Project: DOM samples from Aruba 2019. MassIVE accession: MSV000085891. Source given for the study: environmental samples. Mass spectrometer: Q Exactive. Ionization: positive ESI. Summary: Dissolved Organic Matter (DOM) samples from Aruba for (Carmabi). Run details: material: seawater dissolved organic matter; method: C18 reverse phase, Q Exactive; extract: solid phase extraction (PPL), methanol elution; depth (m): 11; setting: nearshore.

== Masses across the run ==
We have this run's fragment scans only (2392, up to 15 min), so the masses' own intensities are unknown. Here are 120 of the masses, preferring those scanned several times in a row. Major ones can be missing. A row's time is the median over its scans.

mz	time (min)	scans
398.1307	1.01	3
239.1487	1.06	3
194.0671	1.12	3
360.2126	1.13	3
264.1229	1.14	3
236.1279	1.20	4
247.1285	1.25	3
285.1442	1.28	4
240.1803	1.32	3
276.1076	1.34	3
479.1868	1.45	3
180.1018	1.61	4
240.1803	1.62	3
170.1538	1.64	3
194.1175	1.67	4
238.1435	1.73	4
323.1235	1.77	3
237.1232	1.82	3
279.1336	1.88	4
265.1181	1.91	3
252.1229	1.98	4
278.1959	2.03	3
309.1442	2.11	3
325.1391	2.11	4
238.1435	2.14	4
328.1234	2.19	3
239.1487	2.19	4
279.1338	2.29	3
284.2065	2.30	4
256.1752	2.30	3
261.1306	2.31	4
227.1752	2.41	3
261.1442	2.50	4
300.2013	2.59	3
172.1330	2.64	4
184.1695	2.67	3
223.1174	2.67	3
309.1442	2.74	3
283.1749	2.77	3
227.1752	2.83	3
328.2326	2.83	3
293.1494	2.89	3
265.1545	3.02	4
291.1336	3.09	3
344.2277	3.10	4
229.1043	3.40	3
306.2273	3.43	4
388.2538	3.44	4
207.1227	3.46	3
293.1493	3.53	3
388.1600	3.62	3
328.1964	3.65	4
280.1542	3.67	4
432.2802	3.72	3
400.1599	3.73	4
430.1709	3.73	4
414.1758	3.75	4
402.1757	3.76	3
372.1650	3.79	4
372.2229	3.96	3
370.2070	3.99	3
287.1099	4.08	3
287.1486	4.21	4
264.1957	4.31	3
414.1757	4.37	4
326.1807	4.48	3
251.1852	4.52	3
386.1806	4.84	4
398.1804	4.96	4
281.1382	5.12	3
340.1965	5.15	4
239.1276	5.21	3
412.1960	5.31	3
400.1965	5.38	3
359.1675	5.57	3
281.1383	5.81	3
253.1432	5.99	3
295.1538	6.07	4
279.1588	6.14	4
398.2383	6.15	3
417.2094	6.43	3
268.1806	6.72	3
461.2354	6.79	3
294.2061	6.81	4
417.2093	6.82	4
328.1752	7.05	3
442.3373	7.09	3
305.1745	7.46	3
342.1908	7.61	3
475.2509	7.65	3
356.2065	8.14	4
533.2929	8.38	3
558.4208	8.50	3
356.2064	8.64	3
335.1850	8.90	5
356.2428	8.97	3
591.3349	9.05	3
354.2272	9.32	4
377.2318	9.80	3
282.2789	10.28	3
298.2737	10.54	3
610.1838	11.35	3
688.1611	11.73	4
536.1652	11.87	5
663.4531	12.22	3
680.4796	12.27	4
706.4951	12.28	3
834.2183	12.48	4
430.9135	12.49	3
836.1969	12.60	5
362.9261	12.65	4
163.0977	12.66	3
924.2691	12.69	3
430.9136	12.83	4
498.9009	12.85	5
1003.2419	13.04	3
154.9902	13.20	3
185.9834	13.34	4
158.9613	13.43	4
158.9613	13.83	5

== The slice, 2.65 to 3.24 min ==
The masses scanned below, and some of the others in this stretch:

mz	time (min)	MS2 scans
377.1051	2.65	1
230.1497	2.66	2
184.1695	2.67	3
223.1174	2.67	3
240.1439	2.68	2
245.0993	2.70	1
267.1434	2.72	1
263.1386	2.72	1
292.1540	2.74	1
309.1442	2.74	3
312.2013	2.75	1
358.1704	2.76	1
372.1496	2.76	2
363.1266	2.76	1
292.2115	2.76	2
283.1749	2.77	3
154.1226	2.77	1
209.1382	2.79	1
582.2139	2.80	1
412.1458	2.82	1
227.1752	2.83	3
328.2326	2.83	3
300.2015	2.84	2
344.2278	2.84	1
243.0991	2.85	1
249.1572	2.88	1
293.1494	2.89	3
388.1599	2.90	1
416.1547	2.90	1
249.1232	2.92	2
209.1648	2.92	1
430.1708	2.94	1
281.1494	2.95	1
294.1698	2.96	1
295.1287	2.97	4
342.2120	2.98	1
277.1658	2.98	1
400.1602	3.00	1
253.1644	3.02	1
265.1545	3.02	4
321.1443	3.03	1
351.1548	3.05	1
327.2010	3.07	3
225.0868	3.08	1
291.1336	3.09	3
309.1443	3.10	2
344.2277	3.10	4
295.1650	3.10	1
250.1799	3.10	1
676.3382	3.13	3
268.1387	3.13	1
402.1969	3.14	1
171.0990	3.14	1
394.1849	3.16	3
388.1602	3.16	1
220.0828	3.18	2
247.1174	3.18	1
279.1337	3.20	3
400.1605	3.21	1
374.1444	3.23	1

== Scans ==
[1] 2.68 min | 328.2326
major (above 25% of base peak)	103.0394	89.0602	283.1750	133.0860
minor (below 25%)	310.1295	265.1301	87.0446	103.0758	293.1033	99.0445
C14H34NO7+; most likely C14H30O7 as [M+NH4]+. No structure assigned. Class: Organooxygen compounds.
Peak assignments:
m/z 87.0446 C4H7O2+
m/z 89.0602 C4H9O2+
m/z 99.0445 C5H7O2+
m/z 103.0394 C4H7O3+
m/z 103.0758 C5H11O2+
m/z 133.0860 C6H13O3+
m/z 283.1750 C12H27O7+ loss of C2H7N

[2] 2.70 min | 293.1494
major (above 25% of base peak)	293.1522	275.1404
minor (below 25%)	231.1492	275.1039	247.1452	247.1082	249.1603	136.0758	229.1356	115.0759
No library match. Candidate ion formulas, none certain: C15H21N2O4+, score 0.96. The first would be C15H20N2O4 as [M+H]+. Assuming C15H21N2O4+: fragment formulas: 275.1404 C15H19N2O3+, 249.1603 C14H21N2O2+, 247.1452 C14H19N2O2+, 247.1082 C13H15N2O3+, 231.1492 C14H19N2O+, 136.0758 C8H10NO+, 115.0759 C6H11O2+. Losses from the precursor: H2O to 275.1404, CO2 to 249.1603, CH2O2 to 247.1452, C2H6O to 247.1082.

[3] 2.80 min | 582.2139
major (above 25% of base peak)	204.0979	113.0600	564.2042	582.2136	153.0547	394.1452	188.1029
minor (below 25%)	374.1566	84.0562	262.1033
Formula C22H35N3O15 ([M+H]+), rings plus double bonds: 7. No structure assigned.
Peak assignments:
m/z 84.0562 C3H6N3+
m/z 113.0600 C6H9O2+
m/z 153.0547 C8H9O3+
m/z 188.1029 C7H14N3O3+
m/z 204.0979 C7H14N3O4+
m/z 262.1033 C9H16N3O6+
m/z 374.1566 C15H24N3O8+
m/z 394.1452 C14H24N3O10+
m/z 564.2042 C22H34N3O14+ loss of H2O
m/z 582.2136 C22H36N3O15+ (precursor)

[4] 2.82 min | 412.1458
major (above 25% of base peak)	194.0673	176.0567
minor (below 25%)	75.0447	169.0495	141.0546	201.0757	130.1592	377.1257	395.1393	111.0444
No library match. No formula scored well. Small ions: 169.0495 C8H9O4+, 141.0546 C7H9O3+, 130.1592 C8H20N+, 111.0444 C6H7O2+.

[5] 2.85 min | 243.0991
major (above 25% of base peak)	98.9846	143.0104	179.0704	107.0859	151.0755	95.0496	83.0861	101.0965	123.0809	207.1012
[M+H]+ of C8H19O6P; best candidate, uncertain: 2-butoxyethyl 2-hydroxyethyl hydrogen phosphate, CCCCOCCOP(=O)(O)OCCO. Class: Organic phosphoric acids and derivatives. This scan alone may not settle the call.
Ranked candidates for C8H19O6P [M+H]+:
58% 2-butoxyethyl 2-hydroxyethyl hydrogen phosphate, CCCCOCCOP(=O)(O)OCCO
42% none of these
Peak assignments:
m/z 83.0861 C6H11+
m/z 95.0496 C6H7O+
m/z 98.9846 H4O4P+
m/z 101.0965 C6H13O+
m/z 107.0859 C8H11+
m/z 123.0809 C8H11O+
m/z 143.0104 C2H8O5P+

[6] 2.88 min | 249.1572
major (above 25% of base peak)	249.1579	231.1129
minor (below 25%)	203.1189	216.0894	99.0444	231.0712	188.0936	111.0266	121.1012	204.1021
Best ion formula, uncertain: C12H22N2NaO2+. Another ion of the same compound would help confirm this.

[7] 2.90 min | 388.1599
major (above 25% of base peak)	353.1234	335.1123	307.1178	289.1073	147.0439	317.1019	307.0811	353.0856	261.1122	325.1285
C17H26NO9+; most likely C17H22O9 as [M+NH4]+. No structure assigned.
Peak assignments:
m/z 147.0439 C9H7O2+
m/z 261.1122 C15H17O4+
m/z 289.1073 C16H17O5+
m/z 307.0811 C15H15O7+
m/z 307.1178 C16H19O6+
m/z 317.1019 C17H17O6+
m/z 325.1285 C16H21O7+ loss of CH5NO2
m/z 335.1123 C17H19O7+ loss of 2 H2O + NH3
m/z 353.1234 C17H21O8+ loss of H2O + NH3

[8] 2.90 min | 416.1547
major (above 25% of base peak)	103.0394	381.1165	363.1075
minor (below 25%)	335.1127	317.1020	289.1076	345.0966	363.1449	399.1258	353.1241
C18H26NO10+; most likely C18H22O10 as [M+NH4]+. No structure assigned.
Peak assignments:
m/z 103.0394 C4H7O3+
m/z 289.1076 C16H17O5+
m/z 317.1020 C17H17O6+
m/z 335.1127 C17H19O7+
m/z 345.0966 C18H17O7+
m/z 353.1241 C17H21O8+ loss of CH5NO2
m/z 363.1075 C18H19O8+ loss of 2 H2O + NH3

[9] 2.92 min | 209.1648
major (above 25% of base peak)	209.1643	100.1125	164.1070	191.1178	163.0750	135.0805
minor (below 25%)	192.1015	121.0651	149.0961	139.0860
Ion formula C12H21N2O+; adduct and structure open.
Peak assignments:
m/z 100.1125 C6H14N+
m/z 121.0651 C8H9O+ loss of C4H12N2
m/z 135.0805 C9H11O+ loss of C3H10N2
m/z 139.0860 C7H11N2O+ loss of C5H10
m/z 149.0961 C10H13O+ loss of C2H8N2
m/z 164.1070 C10H14NO+ loss of C2H7N
m/z 209.1643 C12H21N2O+ (precursor)

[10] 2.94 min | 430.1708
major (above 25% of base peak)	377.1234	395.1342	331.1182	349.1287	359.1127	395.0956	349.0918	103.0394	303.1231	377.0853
Ion formula C19H28NO10+; adduct and structure open.
Peak assignments:
m/z 103.0394 C4H7O3+
m/z 303.1231 C17H19O5+
m/z 331.1182 C18H19O6+
m/z 349.0918 C17H17O8+
m/z 349.1287 C18H21O7+
m/z 359.1127 C19H19O7+
m/z 377.1234 C19H21O8+ loss of 2 H2O + NH3
m/z 395.1342 C19H23O9+ loss of H2O + NH3

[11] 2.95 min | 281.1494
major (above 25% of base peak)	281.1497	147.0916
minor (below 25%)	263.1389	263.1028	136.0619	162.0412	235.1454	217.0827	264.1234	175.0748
Ion formula C14H21N2O4+; adduct and structure open.
Peak assignments:
m/z 147.0916 C9H11N2+
m/z 175.0748 C11H11O2+
m/z 235.1454 C13H19N2O2+ loss of CH2O2
m/z 263.1389 C14H19N2O3+ loss of H2O
m/z 264.1234 C14H18NO4+ loss of NH3
m/z 281.1497 C14H21N2O4+ (precursor)

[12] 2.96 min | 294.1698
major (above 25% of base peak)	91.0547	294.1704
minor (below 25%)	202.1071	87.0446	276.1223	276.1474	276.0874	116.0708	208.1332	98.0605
Ion formula C16H24NO4+; adduct and structure open.
Peak assignments:
m/z 87.0446 C4H7O2+
m/z 91.0547 C7H7+
m/z 202.1071 C9H16NO4+ loss of C7H8
m/z 294.1704 C16H24NO4+ (precursor)

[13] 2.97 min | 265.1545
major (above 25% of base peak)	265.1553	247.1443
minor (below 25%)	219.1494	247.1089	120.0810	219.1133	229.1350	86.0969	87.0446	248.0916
Ion formula C14H21N2O3+; adduct and structure open.
Peak assignments:
m/z 86.0969 C5H12N+
m/z 87.0446 C4H7O2+
m/z 120.0810 C8H10N+
m/z 219.1133 C12H15N2O2+ loss of C2H6O
m/z 219.1494 C13H19N2O+ loss of CH2O2
m/z 247.1443 C14H19N2O2+ loss of H2O
m/z 265.1553 C14H21N2O3+ (precursor)

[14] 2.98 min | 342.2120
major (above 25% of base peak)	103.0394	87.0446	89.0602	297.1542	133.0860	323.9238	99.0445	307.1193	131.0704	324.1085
C14H32NO8+; most likely C14H28O8 as [M+NH4]+. No structure assigned.
Peak assignments:
m/z 87.0446 C4H7O2+
m/z 89.0602 C4H9O2+
m/z 99.0445 C5H7O2+
m/z 103.0394 C4H7O3+
m/z 131.0704 C6H11O3+
m/z 133.0860 C6H13O3+
m/z 297.1542 C12H25O8+ loss of C2H7N

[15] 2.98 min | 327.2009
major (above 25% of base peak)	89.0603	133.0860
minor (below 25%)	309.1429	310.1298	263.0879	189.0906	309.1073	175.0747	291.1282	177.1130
Tentatively heptaethylene glycol, OCCOCCOCCOCCOCCOCCOCCO or a related isomer (C14H30O8, [M+H]+).
Ranked candidates for C14H30O8 [M+H]+:
13% heptaethylene glycol, OCCOCCOCCOCCOCCOCCOCCO
87% none of these
Peak assignments:
m/z 89.0603 C4H9O2+
m/z 133.0860 C6H13O3+
m/z 175.0747 C11H11O2+
m/z 177.1130 C8H17O4+

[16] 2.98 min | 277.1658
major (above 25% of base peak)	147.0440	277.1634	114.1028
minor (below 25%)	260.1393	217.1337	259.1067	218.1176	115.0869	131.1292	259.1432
Formula C14H20N4O2, ion [M+H]+. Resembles Coumaroyl agmatine (NC(N)=NCCCCNC(=O)C=Cc1ccc(O)cc1) but not peak for peak; possibly an isomer. Class: Phenylpropanoids and polyketides / Cinnamic acids and derivatives.
Peak assignments:
m/z 114.1028 C5H12N3+
m/z 115.0869 C5H11N2O+
m/z 131.1292 C5H15N4+
m/z 147.0440 C9H7O2+
m/z 217.1337 C13H17N2O+ loss of CH4N2O
m/z 218.1176 C13H16NO2+ loss of CH5N3
m/z 260.1393 C14H18N3O2+ loss of NH3
m/z 277.1634 C14H21N4O2+ (precursor)

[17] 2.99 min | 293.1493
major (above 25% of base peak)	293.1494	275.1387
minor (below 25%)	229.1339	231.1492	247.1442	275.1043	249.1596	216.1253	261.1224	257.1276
Ion formula C15H21N2O4+; adduct and structure open.
Peak assignments:
m/z 229.1339 C14H17N2O+ loss of CH2O2 + H2O
m/z 231.1492 C14H19N2O+ loss of CH2O3
m/z 247.1442 C14H19N2O2+ loss of CH2O2
m/z 249.1596 C14H21N2O2+ loss of CO2
m/z 275.1387 C15H19N2O3+ loss of H2O
m/z 293.1494 C15H21N2O4+ (precursor)

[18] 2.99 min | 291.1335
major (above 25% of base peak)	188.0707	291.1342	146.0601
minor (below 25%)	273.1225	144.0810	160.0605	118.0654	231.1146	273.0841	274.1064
Ion formula C15H19N2O4+; adduct and structure open.
Peak assignments:
m/z 118.0654 C8H8N+
m/z 144.0810 C10H10N+
m/z 146.0601 C9H8NO+
m/z 160.0605 C6H10NO4+
m/z 188.0707 C11H10NO2+
m/z 291.1342 C15H19N2O4+ (precursor)

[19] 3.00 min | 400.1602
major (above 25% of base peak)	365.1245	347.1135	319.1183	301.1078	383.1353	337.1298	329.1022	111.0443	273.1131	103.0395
Ion formula C18H26NO9+; adduct and structure open.
Peak assignments:
m/z 103.0395 C4H7O3+
m/z 111.0443 C6H7O2+
m/z 273.1131 C16H17O4+
m/z 301.1078 C17H17O5+
m/z 319.1183 C17H19O6+
m/z 329.1022 C18H17O6+
m/z 347.1135 C18H19O7+ loss of 2 H2O + NH3
m/z 365.1245 C18H21O8+ loss of H2O + NH3
m/z 383.1353 C18H23O9+ loss of NH3

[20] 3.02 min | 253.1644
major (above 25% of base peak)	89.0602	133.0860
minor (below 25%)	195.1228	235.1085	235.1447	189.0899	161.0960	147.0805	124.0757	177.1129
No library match. Candidate ion formulas, none certain: C11H25O6+, score 0.76. The first would be C11H24O6 as [M+H]+. Assuming C11H25O6+: fragment formulas: 195.1228 C8H19O5+, 177.1129 C8H17O4+, 133.0860 C6H13O3+, 89.0602 C4H9O2+.

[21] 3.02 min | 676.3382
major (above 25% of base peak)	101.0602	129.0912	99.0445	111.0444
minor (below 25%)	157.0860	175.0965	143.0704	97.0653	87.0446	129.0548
C28H54NO17+; most likely C28H50O17 as [M+NH4]+. No structure assigned. Class: Organooxygen compounds.
Peak assignments:
m/z 87.0446 C4H7O2+
m/z 97.0653 C6H9O+
m/z 99.0445 C5H7O2+
m/z 101.0602 C5H9O2+
m/z 111.0444 C6H7O2+
m/z 129.0548 C6H9O3+
m/z 129.0912 C7H13O2+
m/z 143.0704 C7H11O3+
m/z 157.0860 C8H13O3+
m/z 175.0965 C8H15O4+

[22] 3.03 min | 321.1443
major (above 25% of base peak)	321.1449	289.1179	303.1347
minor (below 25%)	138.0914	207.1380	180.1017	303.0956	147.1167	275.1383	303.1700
Ion formula C16H21N2O5+; adduct and structure open.
Peak assignments:
m/z 138.0914 C8H12NO+
m/z 147.1167 C11H15+
m/z 180.1017 C10H14NO2+
m/z 207.1380 C13H19O2+
m/z 289.1179 C15H17N2O4+ loss of CH4O
m/z 303.1347 C16H19N2O4+ loss of H2O
m/z 321.1449 C16H21N2O5+ (precursor)

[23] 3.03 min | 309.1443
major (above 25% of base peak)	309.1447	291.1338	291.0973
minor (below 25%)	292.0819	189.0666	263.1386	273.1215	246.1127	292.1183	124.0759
Ion formula C15H21N2O5+; adduct and structure open. This scan alone may not settle the call.
Peak assignments:
m/z 124.0759 C7H10NO+
m/z 189.0666 C10H9N2O2+
m/z 246.1127 C14H16NO3+ loss of CH5NO2
m/z 263.1386 C14H19N2O3+ loss of CH2O2
m/z 291.1338 C15H19N2O4+ loss of H2O
m/z 292.1183 C15H18NO5+ loss of NH3
m/z 309.1447 C15H21N2O5+ (precursor)

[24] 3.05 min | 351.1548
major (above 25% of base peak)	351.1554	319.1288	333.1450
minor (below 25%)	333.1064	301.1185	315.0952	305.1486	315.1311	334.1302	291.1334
Best ion formula, uncertain: C17H23N2O6+.
Peak assignments:
m/z 291.1334 C15H19N2O4+ loss of C2H4O2
m/z 301.1185 C16H17N2O4+
m/z 319.1288 C16H19N2O5+ loss of CH4O
m/z 333.1450 C17H21N2O5+ loss of H2O
m/z 351.1554 C17H23N2O6+ (precursor)

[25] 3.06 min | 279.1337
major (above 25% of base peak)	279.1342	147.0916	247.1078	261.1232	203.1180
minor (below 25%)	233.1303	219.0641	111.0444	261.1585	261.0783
C14H19N2O4+; most likely C14H18N2O4 as [M+H]+. No structure assigned.
Ranked candidates for C14H18N2O4 [M+H]+:
26% alpha-ribazole, Cc1cc2ncn(C3OC(CO)C(O)C3O)c2cc1C
74% none of these
Peak assignments:
m/z 111.0444 C6H7O2+
m/z 147.0916 C9H11N2+
m/z 203.1180 C12H15N2O+ loss of C2H4O3
m/z 247.1078 C13H15N2O3+ loss of CH4O
m/z 261.1232 C14H17N2O3+ loss of H2O
m/z 279.1342 C14H19N2O4+ (precursor)

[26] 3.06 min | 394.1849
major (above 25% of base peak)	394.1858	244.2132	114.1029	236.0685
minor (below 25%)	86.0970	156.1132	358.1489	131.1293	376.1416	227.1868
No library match. No formula scored well. Small ions: 156.1132 C7H14N3O+, 131.1293 C5H15N4+, 114.1029 C5H12N3+, 86.0970 C5H12N+.

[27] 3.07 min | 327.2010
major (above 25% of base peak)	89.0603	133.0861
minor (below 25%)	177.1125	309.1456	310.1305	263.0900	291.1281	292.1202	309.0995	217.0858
Tentatively heptaethylene glycol, OCCOCCOCCOCCOCCOCCOCCO or a related isomer (C14H30O8, [M+H]+).
Ranked candidates for C14H30O8 [M+H]+:
14% heptaethylene glycol, OCCOCCOCCOCCOCCOCCOCCO
86% none of these
Peak assignments:
m/z 89.0603 C4H9O2+
m/z 133.0861 C6H13O3+
m/z 177.1125 C8H17O4+

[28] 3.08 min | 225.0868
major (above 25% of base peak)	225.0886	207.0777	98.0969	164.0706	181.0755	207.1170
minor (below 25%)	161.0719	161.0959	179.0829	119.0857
C10H13N2O4+; most likely C10H12N2O4 as [M+H]+. No structure assigned.
Peak assignments:
m/z 119.0857 C9H11+
m/z 161.0719 C9H9N2O+ loss of CH2O2 + H2O
m/z 164.0706 C9H10NO2+ loss of CH3NO2
m/z 207.0777 C10H11N2O3+ loss of H2O
m/z 225.0886 C10H13N2O4+ (precursor)

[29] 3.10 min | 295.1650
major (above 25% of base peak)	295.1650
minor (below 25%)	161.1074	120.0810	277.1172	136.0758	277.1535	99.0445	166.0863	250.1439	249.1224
Ion formula C15H23N2O4+; adduct and structure open.
Ranked candidates for C15H22N2O4 [M+H]+:
16% NCCCCC(NC(Cc1ccccc1)C(=O)O)C(=O)O
13% 2-(6-aminohexanoylamino)-3-(4-hydroxyphenyl)propanoic acid, NCCCCCC(=O)NC(Cc1ccc(O)cc1)C(=O)O
71% none of these
Peak assignments:
m/z 99.0445 C5H7O2+
m/z 120.0810 C8H10N+
m/z 136.0758 C8H10NO+
m/z 161.1074 C10H13N2+
m/z 166.0863 C9H12NO2+
m/z 250.1439 C14H20NO3+ loss of CH3NO
m/z 295.1650 C15H23N2O4+ (precursor)

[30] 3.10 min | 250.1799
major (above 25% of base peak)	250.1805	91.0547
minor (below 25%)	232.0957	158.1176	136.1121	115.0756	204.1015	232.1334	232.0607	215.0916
C15H24NO2+; most likely C15H23NO2 as [M+H]+. No structure assigned.
Ranked candidates for C15H23NO2 [M+H]+:
10% 6-(1-phenylpropan-2-ylamino)hexanoic acid, CC(Cc1ccccc1)NCCCCCC(=O)O
3% 6-(3-phenylpropylamino)hexanoic acid, O=C(O)CCCCCNCCCc1ccccc1
87% none of these
Peak assignments:
m/z 91.0547 C7H7+
m/z 115.0756 C6H11O2+
m/z 136.1121 C9H14N+
m/z 158.1176 C8H16NO2+ loss of C7H8
m/z 250.1805 C15H24NO2+ (precursor)

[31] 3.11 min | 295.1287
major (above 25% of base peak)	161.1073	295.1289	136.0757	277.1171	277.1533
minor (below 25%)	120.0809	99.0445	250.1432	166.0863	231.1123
C14H19N2O5+; most likely C14H18N2O5 as [M+H]+. No structure assigned.
Peak assignments:
m/z 99.0445 C5H7O2+
m/z 120.0809 C8H10N+
m/z 136.0757 C8H10NO+
m/z 161.1073 C10H13N2+
m/z 166.0863 C9H12NO2+
m/z 231.1123 C13H15N2O2+ loss of CH2O2 + H2O
m/z 295.1289 C14H19N2O5+ (precursor)

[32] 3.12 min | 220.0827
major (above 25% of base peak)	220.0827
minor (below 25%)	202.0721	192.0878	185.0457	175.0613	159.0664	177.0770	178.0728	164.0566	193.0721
[M+H]+ of C9H9N5O2; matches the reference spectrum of CCC(=O)c1cnc2[nH]c(N)nc(=O)c2n1.
Peak assignments:
m/z 159.0664 C8H7N4+ loss of CH3NO2
m/z 164.0566 C6H6N5O+ (*c1cnc2[nH]c(N)nc(=O)c2n1)
m/z 175.0613 C8H7N4O+ loss of CH3NO
m/z 177.0770 C8H9N4O+ loss of HNCO
m/z 178.0728 C7H8N5O+ loss of C2H2O
m/z 185.0457 C9H5N4O+ loss of H2O + NH3
m/z 192.0878 C8H10N5O+ loss of CO
m/z 193.0721 C8H9N4O2+ loss of HCN
m/z 202.0721 C9H8N5O+ loss of H2O
m/z 220.0827 C9H10N5O2+ (precursor)

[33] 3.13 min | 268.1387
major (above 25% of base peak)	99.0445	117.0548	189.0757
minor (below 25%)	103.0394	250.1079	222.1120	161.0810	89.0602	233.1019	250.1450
C10H22NO7+; most likely C10H18O7 as [M+NH4]+. No structure assigned.
Ranked candidates for C10H18O7 [M+NH4]+:
16% O=C(CCOCCC(=O)OCCO)OCCO
9% 3-[2-[2-(2-carboxyethoxy)ethoxy]ethoxy]propanoic acid, O=C(O)CCOCCOCCOCCC(=O)O
75% none of these
Peak assignments:
m/z 89.0602 C4H9O2+
m/z 99.0445 C5H7O2+
m/z 103.0394 C4H7O3+
m/z 117.0548 C5H9O3+
m/z 161.0810 C7H13O4+
m/z 189.0757 C8H13O5+
m/z 233.1019 C10H17O6+ loss of H2O + NH3

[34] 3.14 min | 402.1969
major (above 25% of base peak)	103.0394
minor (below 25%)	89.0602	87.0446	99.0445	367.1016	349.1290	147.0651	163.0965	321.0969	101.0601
Best ion formula, uncertain: C15H32NO11+.
Peak assignments:
m/z 87.0446 C4H7O2+
m/z 89.0602 C4H9O2+
m/z 99.0445 C5H7O2+
m/z 101.0601 C5H9O2+
m/z 103.0394 C4H7O3+
m/z 147.0651 C6H11O4+
m/z 163.0965 C7H15O4+

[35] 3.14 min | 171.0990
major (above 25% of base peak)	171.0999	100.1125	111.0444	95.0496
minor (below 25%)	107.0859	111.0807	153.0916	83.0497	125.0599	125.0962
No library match. No formula scored well. Small ions: 125.0599 C7H9O2+, 111.0444 C6H7O2+, 95.0496 C6H7O+.

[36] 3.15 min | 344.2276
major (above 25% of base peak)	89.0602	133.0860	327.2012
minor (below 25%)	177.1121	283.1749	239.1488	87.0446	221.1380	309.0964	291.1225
Comes out with scan 15, and the two masses fit one molecule, C14H30O8, as [M+H]+ there and [M+NH4]+ here. [M+NH4]+ of C14H30O8: heptaethylene glycol, OCCOCCOCCOCCOCCOCCOCCO. Class: Organooxygen compounds.
Ranked candidates for C14H30O8 [M+NH4]+:
96% heptaethylene glycol, OCCOCCOCCOCCOCCOCCOCCO
4% none of these
Peak assignments:
m/z 89.0602 C4H9O2+ (*CCOCCO)
m/z 133.0860 C6H13O3+ (*CCOCCOCCO)
m/z 177.1121 C8H17O4+ (*CCOCCOCCOCCO)
m/z 327.2012 C14H31O8+ loss of NH3

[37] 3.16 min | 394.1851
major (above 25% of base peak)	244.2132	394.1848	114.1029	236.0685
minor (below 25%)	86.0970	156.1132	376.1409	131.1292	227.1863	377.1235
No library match. No formula scored well. Small ions: 156.1132 C7H14N3O+, 131.1292 C5H15N4+, 114.1029 C5H12N3+, 86.0970 C5H12N+.

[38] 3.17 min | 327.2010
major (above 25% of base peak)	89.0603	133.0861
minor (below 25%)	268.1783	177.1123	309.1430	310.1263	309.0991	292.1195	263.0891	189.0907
Appears at about the same time as scan 36, and together they fit one molecule, C14H30O8, as [M+NH4]+ there and [M+H]+ here. Tentatively heptaethylene glycol, OCCOCCOCCOCCOCCOCCOCCO or a related isomer (C14H30O8, [M+H]+).
Ranked candidates for C14H30O8 [M+H]+:
14% heptaethylene glycol, OCCOCCOCCOCCOCCOCCOCCO
86% none of these
Peak assignments:
m/z 89.0603 C4H9O2+
m/z 133.0861 C6H13O3+
m/z 177.1123 C8H17O4+

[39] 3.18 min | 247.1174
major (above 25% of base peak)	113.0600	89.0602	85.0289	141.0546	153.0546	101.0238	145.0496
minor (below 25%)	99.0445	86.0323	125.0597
Ion formula C11H19O6+; adduct and structure open.
Peak assignments:
m/z 85.0289 C4H5O2+
m/z 89.0602 C4H9O2+
m/z 99.0445 C5H7O2+
m/z 101.0238 C4H5O3+
m/z 113.0600 C6H9O2+
m/z 125.0597 C7H9O2+
m/z 141.0546 C7H9O3+
m/z 145.0496 C6H9O4+
m/z 153.0546 C8H9O3+

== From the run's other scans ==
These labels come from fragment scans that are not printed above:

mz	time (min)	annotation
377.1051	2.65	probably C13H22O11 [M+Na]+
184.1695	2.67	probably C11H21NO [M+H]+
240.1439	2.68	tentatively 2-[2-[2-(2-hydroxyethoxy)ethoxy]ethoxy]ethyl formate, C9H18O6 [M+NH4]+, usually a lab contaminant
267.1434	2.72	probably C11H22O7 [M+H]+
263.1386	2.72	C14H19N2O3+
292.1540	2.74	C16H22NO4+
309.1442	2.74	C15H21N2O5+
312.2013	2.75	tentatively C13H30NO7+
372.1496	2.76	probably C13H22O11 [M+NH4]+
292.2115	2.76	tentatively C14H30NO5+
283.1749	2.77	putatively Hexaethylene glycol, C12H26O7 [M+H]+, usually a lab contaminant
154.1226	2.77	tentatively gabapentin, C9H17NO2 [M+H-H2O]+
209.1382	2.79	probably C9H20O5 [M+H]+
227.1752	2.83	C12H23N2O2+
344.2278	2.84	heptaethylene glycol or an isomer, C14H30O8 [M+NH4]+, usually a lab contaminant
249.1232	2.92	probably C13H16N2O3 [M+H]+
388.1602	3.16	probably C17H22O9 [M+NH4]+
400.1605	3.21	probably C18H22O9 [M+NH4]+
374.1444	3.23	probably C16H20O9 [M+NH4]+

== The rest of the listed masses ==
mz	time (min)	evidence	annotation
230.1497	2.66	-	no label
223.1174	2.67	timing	probably [M+H]+ of the molecule that gives 240.1439 (C9H18O6), usually a lab contaminant
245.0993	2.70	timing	probably [M+Na]+ of the molecule that gives 240.1439 (C9H18O6), usually a lab contaminant
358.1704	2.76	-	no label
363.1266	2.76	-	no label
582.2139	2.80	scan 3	probably C22H35N3O15 [M+H]+
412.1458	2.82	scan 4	no label
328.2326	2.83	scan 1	probably C14H30O7 [M+NH4]+
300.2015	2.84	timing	probably [M+NH4]+ of the molecule that gives 283.1749 (putatively Hexaethylene glycol), usually a lab contaminant
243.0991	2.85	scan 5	tentatively 2-butoxyethyl 2-hydroxyethyl hydrogen phosphate, C8H19O6P [M+H]+, usually a lab contaminant
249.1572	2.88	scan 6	tentatively C12H22N2NaO2+
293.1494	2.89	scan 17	C15H21N2O4+
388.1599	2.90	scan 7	probably C17H22O9 [M+NH4]+
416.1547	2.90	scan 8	probably C18H22O10 [M+NH4]+
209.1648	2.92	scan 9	C12H21N2O+
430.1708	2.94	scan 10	C19H28NO10+
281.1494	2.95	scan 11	C14H21N2O4+
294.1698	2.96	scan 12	C16H24NO4+
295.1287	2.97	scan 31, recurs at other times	probably C14H18N2O5 [M+H]+ (perhaps background, or a peak's tail)
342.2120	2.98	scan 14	probably C14H28O8 [M+NH4]+
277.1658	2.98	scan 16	tentatively Coumaroyl agmatine or an isomer, C14H20N4O2 [M+H]+
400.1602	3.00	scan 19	C18H26NO9+
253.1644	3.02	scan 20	no label
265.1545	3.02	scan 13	C14H21N2O3+
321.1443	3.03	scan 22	C16H21N2O5+
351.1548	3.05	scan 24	tentatively C17H23N2O6+
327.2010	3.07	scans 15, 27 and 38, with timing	probably [M+H]+ of the molecule that gives 344.2277 (heptaethylene glycol), usually a lab contaminant
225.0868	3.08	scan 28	probably C10H12N2O4 [M+H]+
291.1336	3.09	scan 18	C15H19N2O4+
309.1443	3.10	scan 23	probably C15H21N2O5+
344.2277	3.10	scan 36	heptaethylene glycol, C14H30O8 [M+NH4]+, usually a lab contaminant
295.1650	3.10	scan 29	C15H23N2O4+
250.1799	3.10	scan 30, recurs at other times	probably C15H23NO2 [M+H]+ (perhaps background, or a peak's tail)
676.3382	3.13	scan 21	probably C28H50O17 [M+NH4]+
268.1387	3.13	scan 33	probably C10H18O7 [M+NH4]+
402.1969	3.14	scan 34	tentatively C15H32NO11+
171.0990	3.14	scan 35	no label
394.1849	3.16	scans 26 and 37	no label
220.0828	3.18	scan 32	putatively CCC(=O)c1cnc2[nH]c(N)nc(=O)c2n1, C9H9N5O2 [M+H]+
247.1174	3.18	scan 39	C11H19O6+
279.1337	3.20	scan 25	probably C14H18N2O4 [M+H]+

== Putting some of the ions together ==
- At 2.68 min, 3 masses probably come from one molecule, tentatively 2-[2-[2-(2-hydroxyethoxy)ethoxy]ethoxy]ethyl formate (C9H18O6), usually a lab contaminant: 240.1439 [M+NH4]+, 223.1174 [M+H]+ and 245.0993 [M+Na]+.
- At 2.77 min, 2 masses probably come from one molecule, putatively Hexaethylene glycol (C12H26O7), usually a lab contaminant: 283.1749 [M+H]+ and 300.2015 [M+NH4]+.
- At 3.10 min, 2 masses probably come from one molecule, heptaethylene glycol (C14H30O8), usually a lab contaminant: 344.2277 [M+NH4]+ and 327.2010 [M+H]+.